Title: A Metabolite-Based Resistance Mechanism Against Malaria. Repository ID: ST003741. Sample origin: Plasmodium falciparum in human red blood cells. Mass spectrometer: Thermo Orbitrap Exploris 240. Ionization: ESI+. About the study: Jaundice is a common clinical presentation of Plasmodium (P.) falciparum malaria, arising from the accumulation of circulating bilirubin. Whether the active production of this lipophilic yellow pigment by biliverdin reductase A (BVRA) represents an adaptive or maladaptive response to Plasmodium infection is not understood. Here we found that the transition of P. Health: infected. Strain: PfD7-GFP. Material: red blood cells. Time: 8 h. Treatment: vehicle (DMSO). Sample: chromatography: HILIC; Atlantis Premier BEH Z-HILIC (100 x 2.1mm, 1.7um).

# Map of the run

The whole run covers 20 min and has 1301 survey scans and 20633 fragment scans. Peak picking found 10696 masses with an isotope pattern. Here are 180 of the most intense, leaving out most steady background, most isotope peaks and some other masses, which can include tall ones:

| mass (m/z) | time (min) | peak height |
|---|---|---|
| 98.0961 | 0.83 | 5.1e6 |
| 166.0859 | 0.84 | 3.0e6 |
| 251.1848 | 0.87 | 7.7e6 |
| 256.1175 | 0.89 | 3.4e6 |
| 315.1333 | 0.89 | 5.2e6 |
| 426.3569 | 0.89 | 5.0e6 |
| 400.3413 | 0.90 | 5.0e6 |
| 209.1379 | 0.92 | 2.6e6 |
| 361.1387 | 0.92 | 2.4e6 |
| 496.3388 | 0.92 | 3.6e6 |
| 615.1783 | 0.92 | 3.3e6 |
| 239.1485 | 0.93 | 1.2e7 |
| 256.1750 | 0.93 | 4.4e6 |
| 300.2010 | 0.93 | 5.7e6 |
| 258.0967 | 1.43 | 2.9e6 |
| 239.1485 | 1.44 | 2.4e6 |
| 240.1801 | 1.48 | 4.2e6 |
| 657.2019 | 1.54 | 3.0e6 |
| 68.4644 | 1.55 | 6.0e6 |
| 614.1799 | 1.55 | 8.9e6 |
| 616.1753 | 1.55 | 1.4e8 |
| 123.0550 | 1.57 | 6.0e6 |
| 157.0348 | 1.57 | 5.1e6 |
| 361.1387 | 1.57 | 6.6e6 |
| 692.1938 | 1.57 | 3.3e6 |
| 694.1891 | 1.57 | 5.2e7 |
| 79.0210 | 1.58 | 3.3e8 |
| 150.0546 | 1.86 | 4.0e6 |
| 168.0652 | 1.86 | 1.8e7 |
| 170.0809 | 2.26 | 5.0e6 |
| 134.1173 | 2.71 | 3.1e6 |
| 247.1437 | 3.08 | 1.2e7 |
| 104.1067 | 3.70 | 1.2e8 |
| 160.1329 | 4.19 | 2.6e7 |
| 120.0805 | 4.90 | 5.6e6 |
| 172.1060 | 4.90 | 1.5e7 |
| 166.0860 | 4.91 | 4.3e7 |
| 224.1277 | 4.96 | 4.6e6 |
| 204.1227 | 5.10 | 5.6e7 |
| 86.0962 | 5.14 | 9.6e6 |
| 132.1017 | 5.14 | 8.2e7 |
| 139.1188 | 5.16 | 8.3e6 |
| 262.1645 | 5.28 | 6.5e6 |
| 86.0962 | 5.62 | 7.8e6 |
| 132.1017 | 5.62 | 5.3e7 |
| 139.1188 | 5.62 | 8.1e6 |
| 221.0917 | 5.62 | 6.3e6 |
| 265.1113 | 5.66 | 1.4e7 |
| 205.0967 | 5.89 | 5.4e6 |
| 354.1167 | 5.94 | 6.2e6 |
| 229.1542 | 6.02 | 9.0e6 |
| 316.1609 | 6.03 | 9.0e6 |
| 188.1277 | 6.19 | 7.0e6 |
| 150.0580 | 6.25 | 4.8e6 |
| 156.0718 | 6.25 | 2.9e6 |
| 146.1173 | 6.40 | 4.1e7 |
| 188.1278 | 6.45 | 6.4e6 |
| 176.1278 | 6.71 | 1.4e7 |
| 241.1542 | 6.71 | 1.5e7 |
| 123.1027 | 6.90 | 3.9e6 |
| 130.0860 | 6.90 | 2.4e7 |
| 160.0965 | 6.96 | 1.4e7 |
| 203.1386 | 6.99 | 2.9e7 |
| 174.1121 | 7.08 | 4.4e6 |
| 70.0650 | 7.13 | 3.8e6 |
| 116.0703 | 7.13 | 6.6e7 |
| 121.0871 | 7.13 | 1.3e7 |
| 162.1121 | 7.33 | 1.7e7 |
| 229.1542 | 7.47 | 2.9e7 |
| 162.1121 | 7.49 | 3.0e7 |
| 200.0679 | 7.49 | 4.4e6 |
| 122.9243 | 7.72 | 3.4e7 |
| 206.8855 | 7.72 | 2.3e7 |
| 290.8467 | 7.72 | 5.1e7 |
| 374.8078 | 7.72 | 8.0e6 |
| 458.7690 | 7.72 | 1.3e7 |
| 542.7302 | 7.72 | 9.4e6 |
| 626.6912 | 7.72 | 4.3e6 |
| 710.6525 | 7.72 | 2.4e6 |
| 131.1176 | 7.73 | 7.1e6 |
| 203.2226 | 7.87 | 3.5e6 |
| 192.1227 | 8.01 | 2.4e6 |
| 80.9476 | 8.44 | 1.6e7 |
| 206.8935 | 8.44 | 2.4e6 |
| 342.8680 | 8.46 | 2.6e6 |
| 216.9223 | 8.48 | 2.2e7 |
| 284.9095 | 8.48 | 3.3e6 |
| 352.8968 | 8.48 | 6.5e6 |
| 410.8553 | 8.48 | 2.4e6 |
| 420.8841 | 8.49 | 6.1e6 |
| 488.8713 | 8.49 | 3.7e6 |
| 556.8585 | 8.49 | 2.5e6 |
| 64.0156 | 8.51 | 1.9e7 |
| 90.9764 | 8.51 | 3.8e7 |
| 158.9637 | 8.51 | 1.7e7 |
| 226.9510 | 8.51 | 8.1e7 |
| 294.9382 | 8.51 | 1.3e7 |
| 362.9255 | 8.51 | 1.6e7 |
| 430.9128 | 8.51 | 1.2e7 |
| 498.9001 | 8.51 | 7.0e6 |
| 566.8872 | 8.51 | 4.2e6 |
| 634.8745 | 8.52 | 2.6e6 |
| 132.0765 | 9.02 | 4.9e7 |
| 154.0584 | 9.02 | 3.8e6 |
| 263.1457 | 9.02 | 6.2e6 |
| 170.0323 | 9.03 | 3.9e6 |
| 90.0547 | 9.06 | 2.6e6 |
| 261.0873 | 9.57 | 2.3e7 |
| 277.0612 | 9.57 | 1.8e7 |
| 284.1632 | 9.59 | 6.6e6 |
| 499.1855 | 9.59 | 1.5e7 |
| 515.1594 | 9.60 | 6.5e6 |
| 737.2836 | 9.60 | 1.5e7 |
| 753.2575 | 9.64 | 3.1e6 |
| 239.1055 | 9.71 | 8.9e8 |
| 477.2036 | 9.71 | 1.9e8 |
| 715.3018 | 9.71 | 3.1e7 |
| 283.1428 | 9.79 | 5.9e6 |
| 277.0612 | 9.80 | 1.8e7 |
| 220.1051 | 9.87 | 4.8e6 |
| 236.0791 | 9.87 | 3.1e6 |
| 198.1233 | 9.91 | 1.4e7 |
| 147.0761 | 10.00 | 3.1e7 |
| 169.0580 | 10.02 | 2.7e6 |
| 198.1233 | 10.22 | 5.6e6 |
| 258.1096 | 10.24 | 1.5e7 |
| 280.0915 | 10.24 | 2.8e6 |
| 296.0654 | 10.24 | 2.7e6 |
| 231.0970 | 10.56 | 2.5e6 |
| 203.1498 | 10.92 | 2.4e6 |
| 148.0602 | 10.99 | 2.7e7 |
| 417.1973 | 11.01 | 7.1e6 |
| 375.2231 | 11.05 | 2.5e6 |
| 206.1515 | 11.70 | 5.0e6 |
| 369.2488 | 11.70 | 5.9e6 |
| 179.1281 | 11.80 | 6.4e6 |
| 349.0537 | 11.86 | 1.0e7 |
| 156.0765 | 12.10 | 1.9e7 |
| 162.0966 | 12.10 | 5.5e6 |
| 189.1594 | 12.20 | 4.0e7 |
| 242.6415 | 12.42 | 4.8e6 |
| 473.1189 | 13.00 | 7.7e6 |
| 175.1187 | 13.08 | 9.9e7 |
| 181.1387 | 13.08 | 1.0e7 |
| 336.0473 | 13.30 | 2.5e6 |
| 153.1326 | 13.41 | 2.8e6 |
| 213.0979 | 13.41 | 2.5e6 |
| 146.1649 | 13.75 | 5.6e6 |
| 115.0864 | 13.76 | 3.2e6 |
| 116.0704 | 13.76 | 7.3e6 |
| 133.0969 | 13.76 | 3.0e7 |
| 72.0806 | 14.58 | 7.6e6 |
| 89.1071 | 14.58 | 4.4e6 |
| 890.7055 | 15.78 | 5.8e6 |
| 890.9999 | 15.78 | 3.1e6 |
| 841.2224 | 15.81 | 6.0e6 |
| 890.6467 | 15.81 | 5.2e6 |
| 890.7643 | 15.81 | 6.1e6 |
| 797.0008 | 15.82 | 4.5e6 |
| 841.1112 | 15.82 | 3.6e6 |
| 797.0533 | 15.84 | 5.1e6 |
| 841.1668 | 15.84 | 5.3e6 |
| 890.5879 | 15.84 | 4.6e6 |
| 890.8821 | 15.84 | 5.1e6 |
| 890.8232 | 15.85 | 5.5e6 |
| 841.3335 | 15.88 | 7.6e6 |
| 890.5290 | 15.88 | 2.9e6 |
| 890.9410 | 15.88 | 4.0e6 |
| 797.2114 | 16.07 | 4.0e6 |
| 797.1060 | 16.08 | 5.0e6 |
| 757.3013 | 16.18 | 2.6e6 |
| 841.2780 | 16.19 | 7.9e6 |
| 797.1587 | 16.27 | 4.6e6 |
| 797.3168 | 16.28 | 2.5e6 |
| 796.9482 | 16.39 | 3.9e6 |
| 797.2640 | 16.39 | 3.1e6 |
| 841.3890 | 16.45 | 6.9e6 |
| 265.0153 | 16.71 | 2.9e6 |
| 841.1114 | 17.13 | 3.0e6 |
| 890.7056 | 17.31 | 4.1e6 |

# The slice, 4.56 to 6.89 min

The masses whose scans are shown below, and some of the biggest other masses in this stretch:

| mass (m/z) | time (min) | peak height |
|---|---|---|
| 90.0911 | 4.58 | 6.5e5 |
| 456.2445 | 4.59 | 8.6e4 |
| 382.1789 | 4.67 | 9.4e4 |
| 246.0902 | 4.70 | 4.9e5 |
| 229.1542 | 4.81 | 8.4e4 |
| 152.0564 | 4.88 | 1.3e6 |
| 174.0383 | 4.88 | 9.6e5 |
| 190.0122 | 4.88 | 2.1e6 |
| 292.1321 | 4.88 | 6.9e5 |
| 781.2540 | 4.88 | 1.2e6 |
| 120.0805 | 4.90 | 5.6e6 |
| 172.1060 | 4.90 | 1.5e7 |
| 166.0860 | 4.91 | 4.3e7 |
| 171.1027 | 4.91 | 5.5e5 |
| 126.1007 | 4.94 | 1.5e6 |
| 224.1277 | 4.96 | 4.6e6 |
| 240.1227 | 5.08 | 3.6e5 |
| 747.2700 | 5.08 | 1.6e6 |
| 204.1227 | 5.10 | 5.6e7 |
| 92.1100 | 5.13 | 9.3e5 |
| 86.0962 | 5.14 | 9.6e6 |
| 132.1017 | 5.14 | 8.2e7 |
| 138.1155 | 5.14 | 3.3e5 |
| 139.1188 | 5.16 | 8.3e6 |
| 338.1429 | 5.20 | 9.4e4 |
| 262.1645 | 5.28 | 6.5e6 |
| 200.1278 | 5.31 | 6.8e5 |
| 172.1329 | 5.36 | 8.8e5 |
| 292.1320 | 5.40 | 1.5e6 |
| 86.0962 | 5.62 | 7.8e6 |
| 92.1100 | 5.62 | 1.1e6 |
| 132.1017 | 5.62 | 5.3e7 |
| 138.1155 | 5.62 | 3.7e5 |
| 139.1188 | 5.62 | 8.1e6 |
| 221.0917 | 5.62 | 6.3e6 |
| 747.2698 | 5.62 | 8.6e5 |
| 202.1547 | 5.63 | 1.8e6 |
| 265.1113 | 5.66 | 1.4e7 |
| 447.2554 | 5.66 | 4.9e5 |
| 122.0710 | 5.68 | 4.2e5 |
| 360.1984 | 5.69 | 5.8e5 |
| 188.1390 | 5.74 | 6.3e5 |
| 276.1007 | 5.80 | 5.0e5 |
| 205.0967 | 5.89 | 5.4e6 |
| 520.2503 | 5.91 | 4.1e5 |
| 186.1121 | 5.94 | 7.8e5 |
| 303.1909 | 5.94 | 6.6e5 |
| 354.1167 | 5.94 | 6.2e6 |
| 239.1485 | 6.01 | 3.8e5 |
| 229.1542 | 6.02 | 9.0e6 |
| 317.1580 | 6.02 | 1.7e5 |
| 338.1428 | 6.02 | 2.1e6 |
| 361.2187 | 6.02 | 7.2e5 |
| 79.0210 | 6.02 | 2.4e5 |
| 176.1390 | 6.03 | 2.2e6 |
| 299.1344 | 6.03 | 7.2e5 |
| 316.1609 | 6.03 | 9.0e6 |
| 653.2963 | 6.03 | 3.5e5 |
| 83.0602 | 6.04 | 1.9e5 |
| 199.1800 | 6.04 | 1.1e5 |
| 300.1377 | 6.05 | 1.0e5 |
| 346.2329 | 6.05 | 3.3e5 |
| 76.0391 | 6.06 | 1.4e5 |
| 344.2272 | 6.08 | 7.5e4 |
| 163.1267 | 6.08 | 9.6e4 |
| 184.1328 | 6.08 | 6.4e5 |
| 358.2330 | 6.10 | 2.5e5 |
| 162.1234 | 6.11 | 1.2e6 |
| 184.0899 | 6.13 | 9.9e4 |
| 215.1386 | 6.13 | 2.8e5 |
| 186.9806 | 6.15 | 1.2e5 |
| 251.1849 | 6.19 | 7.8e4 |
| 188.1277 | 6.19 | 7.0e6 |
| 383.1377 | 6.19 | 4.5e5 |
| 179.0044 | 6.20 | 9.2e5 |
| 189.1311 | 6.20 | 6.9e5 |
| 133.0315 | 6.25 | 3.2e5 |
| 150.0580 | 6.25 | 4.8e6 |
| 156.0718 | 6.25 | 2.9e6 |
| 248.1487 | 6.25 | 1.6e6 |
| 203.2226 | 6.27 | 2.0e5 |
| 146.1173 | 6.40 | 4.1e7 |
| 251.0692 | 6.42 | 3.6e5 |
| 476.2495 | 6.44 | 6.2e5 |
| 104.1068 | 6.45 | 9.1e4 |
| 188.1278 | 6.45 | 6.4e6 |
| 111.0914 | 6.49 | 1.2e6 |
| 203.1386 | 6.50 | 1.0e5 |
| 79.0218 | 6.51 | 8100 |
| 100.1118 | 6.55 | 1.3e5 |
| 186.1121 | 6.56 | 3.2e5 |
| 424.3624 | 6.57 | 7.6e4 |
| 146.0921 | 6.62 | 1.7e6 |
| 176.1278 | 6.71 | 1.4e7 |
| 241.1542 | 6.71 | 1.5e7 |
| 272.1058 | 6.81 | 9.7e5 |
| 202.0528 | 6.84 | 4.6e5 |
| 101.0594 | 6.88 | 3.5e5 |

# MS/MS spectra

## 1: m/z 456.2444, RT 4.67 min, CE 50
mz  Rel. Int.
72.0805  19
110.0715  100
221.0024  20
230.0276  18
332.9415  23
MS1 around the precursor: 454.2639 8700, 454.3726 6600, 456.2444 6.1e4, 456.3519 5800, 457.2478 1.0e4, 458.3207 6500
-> Low-mass fragments fit 110.0715 C5H8N3+, 72.0805 C4H10N+. Tentative formulas, best first: C20H34N5O7+, score 0.23.

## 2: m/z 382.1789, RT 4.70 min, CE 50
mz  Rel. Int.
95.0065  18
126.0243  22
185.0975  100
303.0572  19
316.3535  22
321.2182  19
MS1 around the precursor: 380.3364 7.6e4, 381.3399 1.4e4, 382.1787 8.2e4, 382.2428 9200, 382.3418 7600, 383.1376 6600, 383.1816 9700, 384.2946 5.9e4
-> Tentative formulas, best first: C18H28N3O4S+, score 0.17.

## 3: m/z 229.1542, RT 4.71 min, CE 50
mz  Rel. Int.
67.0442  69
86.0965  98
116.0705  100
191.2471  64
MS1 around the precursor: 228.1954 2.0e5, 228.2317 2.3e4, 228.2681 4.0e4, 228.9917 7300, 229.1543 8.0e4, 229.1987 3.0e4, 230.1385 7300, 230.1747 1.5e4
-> Tentatively H-Ile-Pro-OH, CCC(C)C(N)C(=O)N1CCCC1C(=O)O or a related isomer (C11H20N2O3, [M+H]+). Confidence 0.56. Likely class: Carboxylic acids and derivatives.
Chance of each structure for C11H20N2O3 [M+H]+:
  H-Ile-Pro-OH, CCC(C)C(N)C(=O)N1CCCC1C(=O)O, p=32%
  Leucylproline, CC(C)CC(N)C(=O)N1CCCC1C(=O)O, p=6%
  other, p=62%
Assigned peaks:
  86.0965 = C5H12N+ (loss of C6H9NO3)
  116.0705 = C5H10NO2+ (loss of C6H11NO)

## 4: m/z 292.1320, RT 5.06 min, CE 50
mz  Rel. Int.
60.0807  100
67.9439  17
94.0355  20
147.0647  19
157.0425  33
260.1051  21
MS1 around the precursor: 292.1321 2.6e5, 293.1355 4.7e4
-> Precursor loses CH4O to 260.1051. Low-mass fragments fit 147.0647 C6H11O4+, 60.0807 C3H10N+. Tentative formulas, best first: C11H22N3O4S+, score 0.08.

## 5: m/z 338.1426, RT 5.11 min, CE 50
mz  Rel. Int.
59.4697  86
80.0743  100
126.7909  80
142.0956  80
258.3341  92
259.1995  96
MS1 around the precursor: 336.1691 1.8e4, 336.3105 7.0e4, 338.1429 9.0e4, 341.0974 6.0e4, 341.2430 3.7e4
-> Ion formula C12H21N5NaO5+; adduct and structure open. This ion alone may not settle the call. Some main peaks are unassigned, so the spectrum may be mixed.

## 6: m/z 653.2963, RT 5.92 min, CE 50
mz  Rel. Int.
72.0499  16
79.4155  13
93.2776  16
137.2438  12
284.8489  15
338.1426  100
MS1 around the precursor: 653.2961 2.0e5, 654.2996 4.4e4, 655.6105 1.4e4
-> Ion C24H42N10NaO10+, likely [2M+Na]+ of C12H21N5O5; structure open. This ion alone may not settle the call. Confidence 0.73.

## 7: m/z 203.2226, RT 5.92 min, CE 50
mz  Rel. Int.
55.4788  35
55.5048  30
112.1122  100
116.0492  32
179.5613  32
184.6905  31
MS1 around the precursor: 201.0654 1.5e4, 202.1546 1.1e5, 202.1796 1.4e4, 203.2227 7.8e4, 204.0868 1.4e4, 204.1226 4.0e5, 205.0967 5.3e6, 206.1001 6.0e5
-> Ion formula C10H27N4+; adduct and structure open. A better scan would help confirm this. Some main peaks are unassigned, so the spectrum may be mixed.

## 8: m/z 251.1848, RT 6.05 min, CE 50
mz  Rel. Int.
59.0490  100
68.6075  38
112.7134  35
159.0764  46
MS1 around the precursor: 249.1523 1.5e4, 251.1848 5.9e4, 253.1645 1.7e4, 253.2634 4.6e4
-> Tentative composition C12H27O5+. A better scan would help confirm this. Some main peaks are unassigned, so the spectrum may be mixed.

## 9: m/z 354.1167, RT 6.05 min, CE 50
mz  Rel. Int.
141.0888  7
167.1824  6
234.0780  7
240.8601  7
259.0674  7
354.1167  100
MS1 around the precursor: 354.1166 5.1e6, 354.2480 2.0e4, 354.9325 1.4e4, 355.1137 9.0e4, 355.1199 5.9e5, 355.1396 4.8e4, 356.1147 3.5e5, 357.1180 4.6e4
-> Ion formula C12H21KN5O5+; adduct and structure open. This ion alone may not settle the call.

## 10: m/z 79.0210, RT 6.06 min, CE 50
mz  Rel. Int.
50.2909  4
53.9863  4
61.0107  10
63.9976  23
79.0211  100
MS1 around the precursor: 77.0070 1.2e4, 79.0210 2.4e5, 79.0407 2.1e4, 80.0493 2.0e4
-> Tentatively Dimethyl sulfoxide, C[S+](C)[O-] or a related isomer (C2H6OS, [M+H]+). Confidence 0.53.
Chance of each structure for C2H6OS [M+H]+:
  Dimethyl sulfoxide, C[S+](C)[O-], p=43%
  2-Mercaptoethanol, OCCS, p=7%
  1-sulfanylethanol, CC(O)S, p=5%
  other, p=45%
Assigned peaks:
  61.0107 = C2H5S+ (loss of H2O)
  79.0211 = precursor

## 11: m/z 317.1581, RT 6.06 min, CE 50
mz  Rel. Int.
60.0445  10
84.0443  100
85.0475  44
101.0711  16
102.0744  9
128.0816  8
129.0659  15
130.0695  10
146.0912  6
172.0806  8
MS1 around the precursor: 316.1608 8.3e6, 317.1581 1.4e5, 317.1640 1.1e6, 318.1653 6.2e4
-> Low-mass fragments fit 129.0659 C5H9N2O2+, 128.0816 C5H10N3O+, 101.0711 C4H9N2O+, 84.0443 C4H6NO+, 60.0445 C2H6NO+. The spectrum may be mixed.

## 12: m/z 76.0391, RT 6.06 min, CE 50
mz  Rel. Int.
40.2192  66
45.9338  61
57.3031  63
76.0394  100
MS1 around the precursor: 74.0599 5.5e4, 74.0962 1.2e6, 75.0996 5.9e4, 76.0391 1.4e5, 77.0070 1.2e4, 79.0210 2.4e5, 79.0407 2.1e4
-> Ion formula C2H6NO2+; adduct and structure open. A better scan would help confirm this. Some main peaks are unassigned, so the spectrum may be mixed.

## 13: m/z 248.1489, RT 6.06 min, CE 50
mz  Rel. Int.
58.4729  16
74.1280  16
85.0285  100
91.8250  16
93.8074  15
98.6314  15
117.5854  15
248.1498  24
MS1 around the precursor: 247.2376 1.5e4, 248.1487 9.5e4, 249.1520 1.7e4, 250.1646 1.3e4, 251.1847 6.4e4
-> Ion formula C11H22NO5+; adduct and structure open. A better scan would help confirm this. Confidence 0.97.
Assigned peaks:
  85.0285 = C4H5O2+ (loss of C7H17NO3)
  248.1498 = precursor

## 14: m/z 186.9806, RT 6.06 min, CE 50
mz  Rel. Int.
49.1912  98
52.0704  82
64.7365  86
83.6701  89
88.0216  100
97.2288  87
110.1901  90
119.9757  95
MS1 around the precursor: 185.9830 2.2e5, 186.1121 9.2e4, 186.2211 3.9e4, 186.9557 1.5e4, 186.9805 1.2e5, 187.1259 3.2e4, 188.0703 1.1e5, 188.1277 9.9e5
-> Likely inorganic or metal-containing ion. A better scan would help confirm this. Confidence 0.78.

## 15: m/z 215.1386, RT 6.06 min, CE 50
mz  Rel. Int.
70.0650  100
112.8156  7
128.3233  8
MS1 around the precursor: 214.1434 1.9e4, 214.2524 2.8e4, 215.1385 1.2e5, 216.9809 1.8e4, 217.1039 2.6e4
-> Ion C10H19N2O3+, likely [M+H]+ of C10H18N2O3; structure open. A better scan would help confirm this. Confidence 0.74.
Assigned peaks:
  70.0650 = C4H8N+ (loss of C6H11NO3)

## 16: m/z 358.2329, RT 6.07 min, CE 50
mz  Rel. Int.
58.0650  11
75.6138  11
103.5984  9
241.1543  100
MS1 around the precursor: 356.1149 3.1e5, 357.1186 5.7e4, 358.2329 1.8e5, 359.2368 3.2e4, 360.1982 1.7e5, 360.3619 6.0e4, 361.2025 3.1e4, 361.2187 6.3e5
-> Tentative composition C17H32N3O5+. Confidence 0.85.
Assigned peaks:
  58.0650 = C3H8N+
  241.1543 = C12H21N2O3+ (loss of C5H11NO2)

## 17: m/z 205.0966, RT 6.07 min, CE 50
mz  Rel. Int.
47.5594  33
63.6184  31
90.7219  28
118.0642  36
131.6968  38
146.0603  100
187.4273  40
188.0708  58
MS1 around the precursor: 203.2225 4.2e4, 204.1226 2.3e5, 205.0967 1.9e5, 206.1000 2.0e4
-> Ion formula C11H13N2O2+; adduct and structure open. Confidence 1.00.
Chance of each structure for C11H12N2O2 [M+H]+:
  Tryptophan, NC(Cc1c[nH]c2ccccc12)C(=O)O, p=11%
  2-(1H-indol-3-ylmethylamino)acetic acid, O=C(O)CNCc1c[nH]c2ccccc12, p=4%
  other, p=85%
Assigned peaks:
  118.0642 = C8H8N+ (loss of C3H5NO2)
  146.0603 = C9H8NO+ (loss of C2H5NO)
  188.0708 = C11H10NO2+ (loss of NH3)

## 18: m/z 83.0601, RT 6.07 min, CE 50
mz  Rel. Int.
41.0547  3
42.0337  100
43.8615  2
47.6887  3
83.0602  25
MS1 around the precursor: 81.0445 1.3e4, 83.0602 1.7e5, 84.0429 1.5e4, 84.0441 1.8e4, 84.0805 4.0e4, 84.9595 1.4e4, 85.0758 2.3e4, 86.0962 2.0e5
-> Ion formula C4H7N2+; adduct and structure open. A better scan would help confirm this. Confidence 0.98.
Assigned peaks:
  42.0337 = C2H4N+ (loss of C2H3N)
  83.0602 = precursor

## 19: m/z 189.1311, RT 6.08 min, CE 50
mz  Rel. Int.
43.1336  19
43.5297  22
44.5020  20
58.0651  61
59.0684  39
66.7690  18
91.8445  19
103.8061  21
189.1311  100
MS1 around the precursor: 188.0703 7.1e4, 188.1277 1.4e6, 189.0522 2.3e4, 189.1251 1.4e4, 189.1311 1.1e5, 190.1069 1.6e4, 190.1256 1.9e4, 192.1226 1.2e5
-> Ion formula C9H18NO3+; adduct and structure open. The selected precursor is its M+1 isotope peak.

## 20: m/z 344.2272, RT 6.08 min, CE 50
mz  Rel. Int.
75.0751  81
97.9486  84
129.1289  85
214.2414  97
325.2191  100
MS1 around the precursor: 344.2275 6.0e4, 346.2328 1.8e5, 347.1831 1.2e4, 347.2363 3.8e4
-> Tentative composition C14H34NO8+. A better scan would help confirm this. Some main peaks are unassigned, so the spectrum may be mixed.

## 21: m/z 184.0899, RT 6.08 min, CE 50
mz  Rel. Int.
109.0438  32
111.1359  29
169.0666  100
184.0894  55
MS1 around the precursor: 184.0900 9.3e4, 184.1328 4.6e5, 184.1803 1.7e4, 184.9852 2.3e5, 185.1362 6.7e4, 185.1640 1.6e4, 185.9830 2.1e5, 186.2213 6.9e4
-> Ion C8H14N3S+, likely [M+H]+ of C8H13N3S; structure open. Confidence 0.82. The spectrum may be mixed.
Assigned peaks:
  169.0666 = C7H11N3S+•
  184.0894 = precursor

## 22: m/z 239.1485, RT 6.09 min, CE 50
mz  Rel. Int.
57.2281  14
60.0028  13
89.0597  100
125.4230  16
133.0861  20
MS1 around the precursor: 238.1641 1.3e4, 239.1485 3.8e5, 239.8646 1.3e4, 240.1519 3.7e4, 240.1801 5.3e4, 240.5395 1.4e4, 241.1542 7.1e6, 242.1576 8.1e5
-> [M+H]+ of C10H22O6; best candidate, uncertain: pentaethylene glycol, OCCOCCOCCOCCOCCO. Confidence 0.65.
Chance of each structure for C10H22O6 [M+H]+:
  pentaethylene glycol, OCCOCCOCCOCCOCCO, p=65%
  other, p=35%
Assigned peaks:
  89.0597 = C4H9O2+ (loss of C6H14O4)
  133.0861 = C6H13O3+ (loss of C4H10O3)

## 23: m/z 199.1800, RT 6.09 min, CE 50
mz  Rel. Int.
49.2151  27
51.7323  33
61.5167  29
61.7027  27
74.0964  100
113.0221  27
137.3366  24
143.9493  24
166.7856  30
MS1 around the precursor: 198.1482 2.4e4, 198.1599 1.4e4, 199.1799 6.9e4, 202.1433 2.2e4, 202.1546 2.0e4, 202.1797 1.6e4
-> Ion C11H23N2O+, likely [M+H]+ of C11H22N2O; structure open. Some main peaks are unassigned, so the spectrum may be mixed.

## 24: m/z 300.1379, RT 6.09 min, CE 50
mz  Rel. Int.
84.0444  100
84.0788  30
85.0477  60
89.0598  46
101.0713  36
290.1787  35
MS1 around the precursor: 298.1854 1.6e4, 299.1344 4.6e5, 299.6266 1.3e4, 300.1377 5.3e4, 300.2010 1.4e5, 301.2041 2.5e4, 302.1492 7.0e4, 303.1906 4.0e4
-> Ion formula C12H19N4O5+; adduct and structure open. Confidence 0.97. Likely class: Carboxylic acids and derivatives. The selected precursor is its M+1 isotope peak. The spectrum may be mixed.

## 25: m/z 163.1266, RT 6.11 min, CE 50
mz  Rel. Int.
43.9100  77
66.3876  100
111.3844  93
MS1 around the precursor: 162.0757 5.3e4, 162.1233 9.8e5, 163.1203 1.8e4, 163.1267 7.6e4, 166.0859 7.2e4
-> Tentative composition C6H16N3O2+. The selected precursor is its M+1 isotope peak.

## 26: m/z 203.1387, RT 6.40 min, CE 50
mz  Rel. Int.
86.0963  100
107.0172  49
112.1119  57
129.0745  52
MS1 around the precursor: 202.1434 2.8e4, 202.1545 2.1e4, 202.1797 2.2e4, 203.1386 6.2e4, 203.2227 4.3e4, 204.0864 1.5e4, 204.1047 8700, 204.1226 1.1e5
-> Tentative composition C9H19N2O3+. Confidence 0.89. Likely class: Carboxylic acids and derivatives.
Chance of each structure for C9H18N2O3 [M+H]+:
  Leu-ala, CC(C)CC(N)C(=O)NC(C)C(=O)O, p=15%
  Ala-Ile, CCC(C)C(NC(=O)C(C)N)C(=O)O, p=3%
  other, p=82%
Assigned peaks:
  86.0963 = C5H12N+ (loss of C4H7NO3)
  112.1119 = C7H14N+ (loss of C2H5NO3)

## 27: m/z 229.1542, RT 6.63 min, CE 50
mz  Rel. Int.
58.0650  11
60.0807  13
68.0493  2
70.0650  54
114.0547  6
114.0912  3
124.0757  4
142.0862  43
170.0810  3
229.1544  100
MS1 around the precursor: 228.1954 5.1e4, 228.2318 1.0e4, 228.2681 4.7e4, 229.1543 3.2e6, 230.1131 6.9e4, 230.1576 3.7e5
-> Ion formula C11H21N2O3+; adduct and structure open. Confidence 0.99. Likely class: Carboxylic acids and derivatives.
Assigned peaks:
  58.0650 = C3H8N+ (loss of C8H13NO3)
  60.0807 = C3H10N+ (loss of C8H11NO3)
  68.0493 = C4H6N+ (loss of C7H15NO3)
  70.0650 = C4H8N+ (loss of C7H13NO3)
  114.0547 = C5H8NO2+ (loss of C6H13NO)
  114.0912 = C6H12NO+ (loss of C5H9NO2)
  124.0757 = C7H10NO+ (loss of C4H11NO2)
  142.0862 = C7H12NO2+ (loss of C4H9NO)
  170.0810 = C8H12NO3+ (loss of C3H9N)
  229.1544 = precursor

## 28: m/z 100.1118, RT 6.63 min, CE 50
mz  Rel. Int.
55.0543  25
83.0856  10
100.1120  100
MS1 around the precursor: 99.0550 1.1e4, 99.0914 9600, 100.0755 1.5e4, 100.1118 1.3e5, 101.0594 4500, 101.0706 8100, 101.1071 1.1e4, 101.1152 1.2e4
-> Ion formula C6H14N+; adduct and structure open. Confidence 1.00.
Assigned peaks:
  55.0543 = C4H7+ (loss of C2H7N)
  83.0856 = C6H11+ (loss of NH3)
  100.1120 = precursor

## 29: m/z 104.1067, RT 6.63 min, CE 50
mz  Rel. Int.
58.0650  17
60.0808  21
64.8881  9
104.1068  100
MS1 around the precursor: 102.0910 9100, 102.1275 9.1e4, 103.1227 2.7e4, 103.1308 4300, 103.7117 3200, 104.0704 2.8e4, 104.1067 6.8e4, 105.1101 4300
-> Ion formula C5H14NO+; adduct and structure open. Confidence 1.00. Likely class: Organonitrogen compounds.
Assigned peaks:
  58.0650 = C3H8N+ (loss of C2H6O)
  60.0808 = C3H10N+ (loss of C2H4O)
  104.1068 = precursor

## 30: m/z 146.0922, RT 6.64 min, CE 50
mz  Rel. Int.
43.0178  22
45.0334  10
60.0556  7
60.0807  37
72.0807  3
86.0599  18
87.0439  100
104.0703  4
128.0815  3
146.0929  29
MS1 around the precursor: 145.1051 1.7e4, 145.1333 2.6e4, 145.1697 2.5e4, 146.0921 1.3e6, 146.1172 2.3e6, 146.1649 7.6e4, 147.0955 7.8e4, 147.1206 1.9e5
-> C5H11N3O2, [M+H]+: 4-guanidinobutanoic acid or an isomer (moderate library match). N=C(N)NCCCC(=O)O. Compound class: Carboxylic acids and derivatives.
Assigned peaks:
  43.0178 = C2H3O+ (loss of C3H9N3O)
  45.0334 = C2H5O+ (loss of C3H7N3O)
  72.0807 = C4H10N+ (loss of CH2N2O2)
  86.0599 = C4H8NO+ (loss of CH4N2O)
  87.0439 = C4H7O2+ (loss of CH5N3)
  104.0703 = C4H10NO2+ (loss of CH2N2)
  128.0815 = C5H10N3O+ (loss of H2O)
  146.0929 = precursor

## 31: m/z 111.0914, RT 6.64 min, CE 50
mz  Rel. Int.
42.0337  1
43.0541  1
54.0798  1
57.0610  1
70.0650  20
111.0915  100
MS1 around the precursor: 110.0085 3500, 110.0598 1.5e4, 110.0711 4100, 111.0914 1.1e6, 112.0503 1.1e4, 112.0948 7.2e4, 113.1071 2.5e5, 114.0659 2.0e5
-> Ion formula C6H11N2+; adduct and structure open. Confidence 0.99.
Assigned peaks:
  42.0337 = C2H4N+ (loss of C4H7N)
  70.0650 = C4H8N+ (loss of C2H3N)
  111.0915 = precursor

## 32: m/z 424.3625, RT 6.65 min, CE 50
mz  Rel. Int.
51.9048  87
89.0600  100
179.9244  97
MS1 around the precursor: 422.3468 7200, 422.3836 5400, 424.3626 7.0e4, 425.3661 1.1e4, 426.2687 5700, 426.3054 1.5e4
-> Tentatively Laureth-5, CCCCCCCCCCCCOCCOCCOCCOCCOCCO or a related isomer (C22H46O6, [M+NH4]+). Some main peaks are unassigned, so the spectrum may be mixed.

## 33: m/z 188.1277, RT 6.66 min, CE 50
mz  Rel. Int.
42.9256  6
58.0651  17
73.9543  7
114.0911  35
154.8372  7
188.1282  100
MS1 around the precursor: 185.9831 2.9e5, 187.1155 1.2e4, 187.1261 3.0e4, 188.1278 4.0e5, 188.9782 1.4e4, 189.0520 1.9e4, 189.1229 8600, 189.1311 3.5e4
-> Ion formula C9H18NO3+; adduct and structure open. Confidence 0.97.
Chance of each structure for C9H18NO3 [M]+:
  (4,4-dimethylmorpholin-4-ium-2-yl) propanoate, CCC(=O)OC1C[N+](C)(C)CCO1, p=13%
  other, p=87%
Assigned peaks:
  58.0651 = C3H8N+ (loss of C6H10O3)
  114.0911 = C6H12NO+ (loss of C3H6O2)
  188.1282 = precursor

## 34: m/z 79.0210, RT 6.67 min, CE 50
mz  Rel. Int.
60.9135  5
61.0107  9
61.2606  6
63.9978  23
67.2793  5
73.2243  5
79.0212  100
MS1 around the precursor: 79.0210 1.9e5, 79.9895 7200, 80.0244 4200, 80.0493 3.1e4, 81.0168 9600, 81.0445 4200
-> Ion C2H7OS+, likely [M+H]+ of C2H6OS; structure open. Confidence 0.82.
Chance of each structure for C2H6OS [M+H]+:
  Dimethyl sulfoxide, C[S+](C)[O-], p=43%
  2-Mercaptoethanol, OCCS, p=8%
  1-sulfanylethanol, CC(O)S, p=5%
  other, p=44%
Assigned peaks:
  61.0107 = C2H5S+ (loss of H2O)
  79.0212 = precursor

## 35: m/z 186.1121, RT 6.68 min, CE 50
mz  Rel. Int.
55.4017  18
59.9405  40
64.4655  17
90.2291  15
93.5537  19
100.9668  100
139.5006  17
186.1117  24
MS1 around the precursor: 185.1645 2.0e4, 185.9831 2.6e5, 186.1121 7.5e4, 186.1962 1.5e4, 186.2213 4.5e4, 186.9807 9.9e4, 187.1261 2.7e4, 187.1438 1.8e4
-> Ion formula C9H16NO3+; adduct and structure open. A better scan would help confirm this. Some main peaks are unassigned, so the spectrum may be mixed. The spectrum may be mixed.

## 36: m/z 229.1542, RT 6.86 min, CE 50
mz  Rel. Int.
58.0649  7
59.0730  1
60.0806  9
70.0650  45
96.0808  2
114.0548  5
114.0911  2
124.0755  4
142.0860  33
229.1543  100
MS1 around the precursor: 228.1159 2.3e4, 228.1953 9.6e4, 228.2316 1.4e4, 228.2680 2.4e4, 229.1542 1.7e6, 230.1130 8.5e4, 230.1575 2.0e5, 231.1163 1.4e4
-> [M]+ of C11H21N2O3, probably Tmap, CC(C(=O)N1CCCC1C(=O)[O-])[N+](C)(C)C. Confidence 0.70. Likely class: Carboxylic acids and derivatives.
Chance of each structure for C11H20N2O3 [M]+:
  Tmap, CC(C(=O)N1CCCC1C(=O)[O-])[N+](C)(C)C, p=70%
  other, p=30%
Assigned peaks:
  58.0649 = C3H8N+ (loss of C8H13NO3)
  60.0806 = C3H10N+ protonated trimethylamine
  70.0650 = C4H8N+ pyrrolinium (proline/pyrrolidine immonium)
  96.0808 = C6H10N+ (loss of C5H11NO3)
  114.0548 = C5H8NO2+ (loss of C6H13NO)
  114.0911 = C6H12NO+ (loss of C5H9NO2)
  124.0755 = C7H10NO+ (loss of C4H11NO2)
  142.0860 = C7H12NO2+ (loss of C4H9NO)
  229.1543 = precursor

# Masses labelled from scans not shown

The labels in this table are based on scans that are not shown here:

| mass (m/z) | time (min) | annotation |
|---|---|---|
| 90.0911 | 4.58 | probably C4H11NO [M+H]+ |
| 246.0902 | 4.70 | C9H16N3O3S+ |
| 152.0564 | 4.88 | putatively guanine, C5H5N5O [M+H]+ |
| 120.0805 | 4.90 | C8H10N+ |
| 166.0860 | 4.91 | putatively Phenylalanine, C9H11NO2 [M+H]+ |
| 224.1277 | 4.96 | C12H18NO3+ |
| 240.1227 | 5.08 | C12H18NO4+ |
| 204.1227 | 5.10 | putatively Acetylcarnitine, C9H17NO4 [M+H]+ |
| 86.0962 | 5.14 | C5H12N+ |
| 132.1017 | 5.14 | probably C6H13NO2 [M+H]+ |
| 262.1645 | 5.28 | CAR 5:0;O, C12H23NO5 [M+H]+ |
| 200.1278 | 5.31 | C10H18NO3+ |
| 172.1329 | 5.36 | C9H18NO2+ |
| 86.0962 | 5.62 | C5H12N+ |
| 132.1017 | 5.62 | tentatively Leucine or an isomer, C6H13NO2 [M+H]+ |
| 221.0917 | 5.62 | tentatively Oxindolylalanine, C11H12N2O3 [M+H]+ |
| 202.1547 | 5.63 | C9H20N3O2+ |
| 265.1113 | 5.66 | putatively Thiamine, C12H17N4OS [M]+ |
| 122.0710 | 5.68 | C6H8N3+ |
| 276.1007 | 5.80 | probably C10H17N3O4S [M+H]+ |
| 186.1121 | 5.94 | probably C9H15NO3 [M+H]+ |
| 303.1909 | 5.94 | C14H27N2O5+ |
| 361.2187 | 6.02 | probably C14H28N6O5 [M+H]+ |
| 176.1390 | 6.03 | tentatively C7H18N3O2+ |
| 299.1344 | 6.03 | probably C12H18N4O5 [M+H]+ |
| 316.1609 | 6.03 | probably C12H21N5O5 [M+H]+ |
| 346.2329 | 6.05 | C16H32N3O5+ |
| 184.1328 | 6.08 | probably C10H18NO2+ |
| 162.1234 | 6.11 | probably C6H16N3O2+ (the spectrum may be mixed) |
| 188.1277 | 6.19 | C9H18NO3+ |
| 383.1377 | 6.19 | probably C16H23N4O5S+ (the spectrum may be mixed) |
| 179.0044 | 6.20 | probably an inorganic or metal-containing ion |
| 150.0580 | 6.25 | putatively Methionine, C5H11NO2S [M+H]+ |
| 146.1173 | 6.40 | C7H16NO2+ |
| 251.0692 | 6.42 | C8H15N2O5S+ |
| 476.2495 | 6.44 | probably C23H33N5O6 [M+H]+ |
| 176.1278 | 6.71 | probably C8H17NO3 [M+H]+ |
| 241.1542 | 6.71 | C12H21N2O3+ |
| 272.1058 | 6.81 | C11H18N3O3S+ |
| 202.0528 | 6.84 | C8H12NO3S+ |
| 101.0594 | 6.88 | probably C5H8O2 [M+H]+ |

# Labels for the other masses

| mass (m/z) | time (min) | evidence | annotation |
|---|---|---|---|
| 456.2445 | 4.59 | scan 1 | no label |
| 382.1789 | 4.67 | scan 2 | no label |
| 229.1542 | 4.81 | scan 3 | tentatively H-Ile-Pro-OH or an isomer, C11H20N2O3 [M+H]+ |
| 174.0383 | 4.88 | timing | probably [M+Na]+ of the molecule that gives 152.0564 (putatively guanine) |
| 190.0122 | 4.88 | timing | probably [M+K]+ of the molecule that gives 152.0564 (putatively guanine) |
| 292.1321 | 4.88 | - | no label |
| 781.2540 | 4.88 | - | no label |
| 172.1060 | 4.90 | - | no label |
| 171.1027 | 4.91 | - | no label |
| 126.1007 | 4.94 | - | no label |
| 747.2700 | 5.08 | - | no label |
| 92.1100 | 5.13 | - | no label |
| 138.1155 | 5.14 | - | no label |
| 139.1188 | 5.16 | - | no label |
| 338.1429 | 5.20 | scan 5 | probably C12H21N5NaO5+ (the spectrum may be mixed) |
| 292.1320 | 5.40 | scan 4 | no label |
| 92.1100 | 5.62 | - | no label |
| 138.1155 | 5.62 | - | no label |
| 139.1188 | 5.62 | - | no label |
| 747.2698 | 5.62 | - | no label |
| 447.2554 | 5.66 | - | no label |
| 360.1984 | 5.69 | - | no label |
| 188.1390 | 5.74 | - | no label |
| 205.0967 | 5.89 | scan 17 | C11H13N2O2+ |
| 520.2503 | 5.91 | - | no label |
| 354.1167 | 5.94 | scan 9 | probably C12H21KN5O5+ |
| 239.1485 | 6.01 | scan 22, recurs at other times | tentatively pentaethylene glycol, C10H22O6 [M+H]+, usually a lab contaminant (perhaps background, or a peak's tail) |
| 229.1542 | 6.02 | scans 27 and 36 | likely Tmap, C11H21N2O3 [M]+ |
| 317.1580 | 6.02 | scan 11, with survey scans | probably an isotope peak of 316.1609 |
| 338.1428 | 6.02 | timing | probably [M+Na]+ of the molecule that gives 316.1609 (C12H21N5O5) |
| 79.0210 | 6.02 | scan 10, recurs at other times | tentatively Dimethyl sulfoxide or an isomer, C2H6OS [M+H]+, usually a lab contaminant (perhaps background, or a peak's tail) |
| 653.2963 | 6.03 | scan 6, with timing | probably [2M+Na]+ of the molecule that gives 316.1609 (C12H21N5O5) |
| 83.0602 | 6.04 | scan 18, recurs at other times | probably C4H7N2+ (perhaps background, or a peak's tail) |
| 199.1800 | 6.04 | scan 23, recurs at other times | probably C11H22N2O [M+H]+ (the spectrum may be mixed) (perhaps background, or a peak's tail) |
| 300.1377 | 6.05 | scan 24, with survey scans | probably an isotope peak of 299.1344 |
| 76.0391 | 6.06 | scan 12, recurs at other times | probably C2H6NO2+ (the spectrum may be mixed) (perhaps background, or a peak's tail) |
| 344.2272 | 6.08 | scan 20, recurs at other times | tentatively C14H34NO8+ (the spectrum may be mixed) (perhaps background, or a peak's tail) |
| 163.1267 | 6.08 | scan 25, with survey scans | probably an isotope peak of 162.1234 |
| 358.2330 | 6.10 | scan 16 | tentatively C17H32N3O5+ |
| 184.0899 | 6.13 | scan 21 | probably C8H13N3S [M+H]+ (the spectrum may be mixed) |
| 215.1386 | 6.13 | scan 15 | probably C10H18N2O3 [M+H]+ |
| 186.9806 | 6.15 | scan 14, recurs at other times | probably an inorganic or metal-containing ion (perhaps background, or a peak's tail) |
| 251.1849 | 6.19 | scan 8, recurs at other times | tentatively C12H27O5+ (the spectrum may be mixed) (perhaps background, or a peak's tail) |
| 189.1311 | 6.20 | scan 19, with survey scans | probably an isotope peak of 188.1277 |
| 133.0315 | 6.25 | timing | probably [M+H-NH3]+ of the molecule that gives 150.0580 (putatively Methionine) |
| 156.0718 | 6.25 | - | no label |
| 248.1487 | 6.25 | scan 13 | probably C11H22NO5+ |
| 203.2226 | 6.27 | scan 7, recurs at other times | probably C10H27N4+ (the spectrum may be mixed) (perhaps background, or a peak's tail) |
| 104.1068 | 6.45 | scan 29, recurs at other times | C5H14NO+ (perhaps background, or a peak's tail) |
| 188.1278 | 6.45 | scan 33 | C9H18NO3+ |
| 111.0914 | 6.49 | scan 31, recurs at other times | C6H11N2+ (perhaps background, or a peak's tail) |
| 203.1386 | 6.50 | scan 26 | tentatively C9H19N2O3+ |
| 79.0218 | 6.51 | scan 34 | probably C2H6OS [M+H]+ |
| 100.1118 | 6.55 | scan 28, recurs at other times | C6H14N+ (perhaps background, or a peak's tail) |
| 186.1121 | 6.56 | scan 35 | probably C9H16NO3+ (the spectrum may be mixed) |
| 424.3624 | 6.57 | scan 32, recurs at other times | tentatively Laureth-5 or an isomer, C22H46O6 [M+NH4]+ (the spectrum may be mixed), usually a lab contaminant (perhaps background, or a peak's tail) |
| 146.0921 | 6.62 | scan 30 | tentatively 4-guanidinobutanoic acid or an isomer, C5H11N3O2 [M+H]+ |

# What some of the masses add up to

- At 4.88 min, 3 masses probably come from one molecule, putatively guanine (C5H5N5O): 152.0564 [M+H]+, 174.0383 [M+Na]+ and 190.0122 [M+K]+.
- At 6.03 min, 3 masses probably come from one molecule, C12H21N5O5: 316.1609 [M+H]+, 338.1428 [M+Na]+ and 653.2963 [2M+Na]+.
- At 6.25 min, 2 masses probably come from one molecule, putatively Methionine (C5H11NO2S): 150.0580 [M+H]+ and 133.0315 [M+H-NH3]+.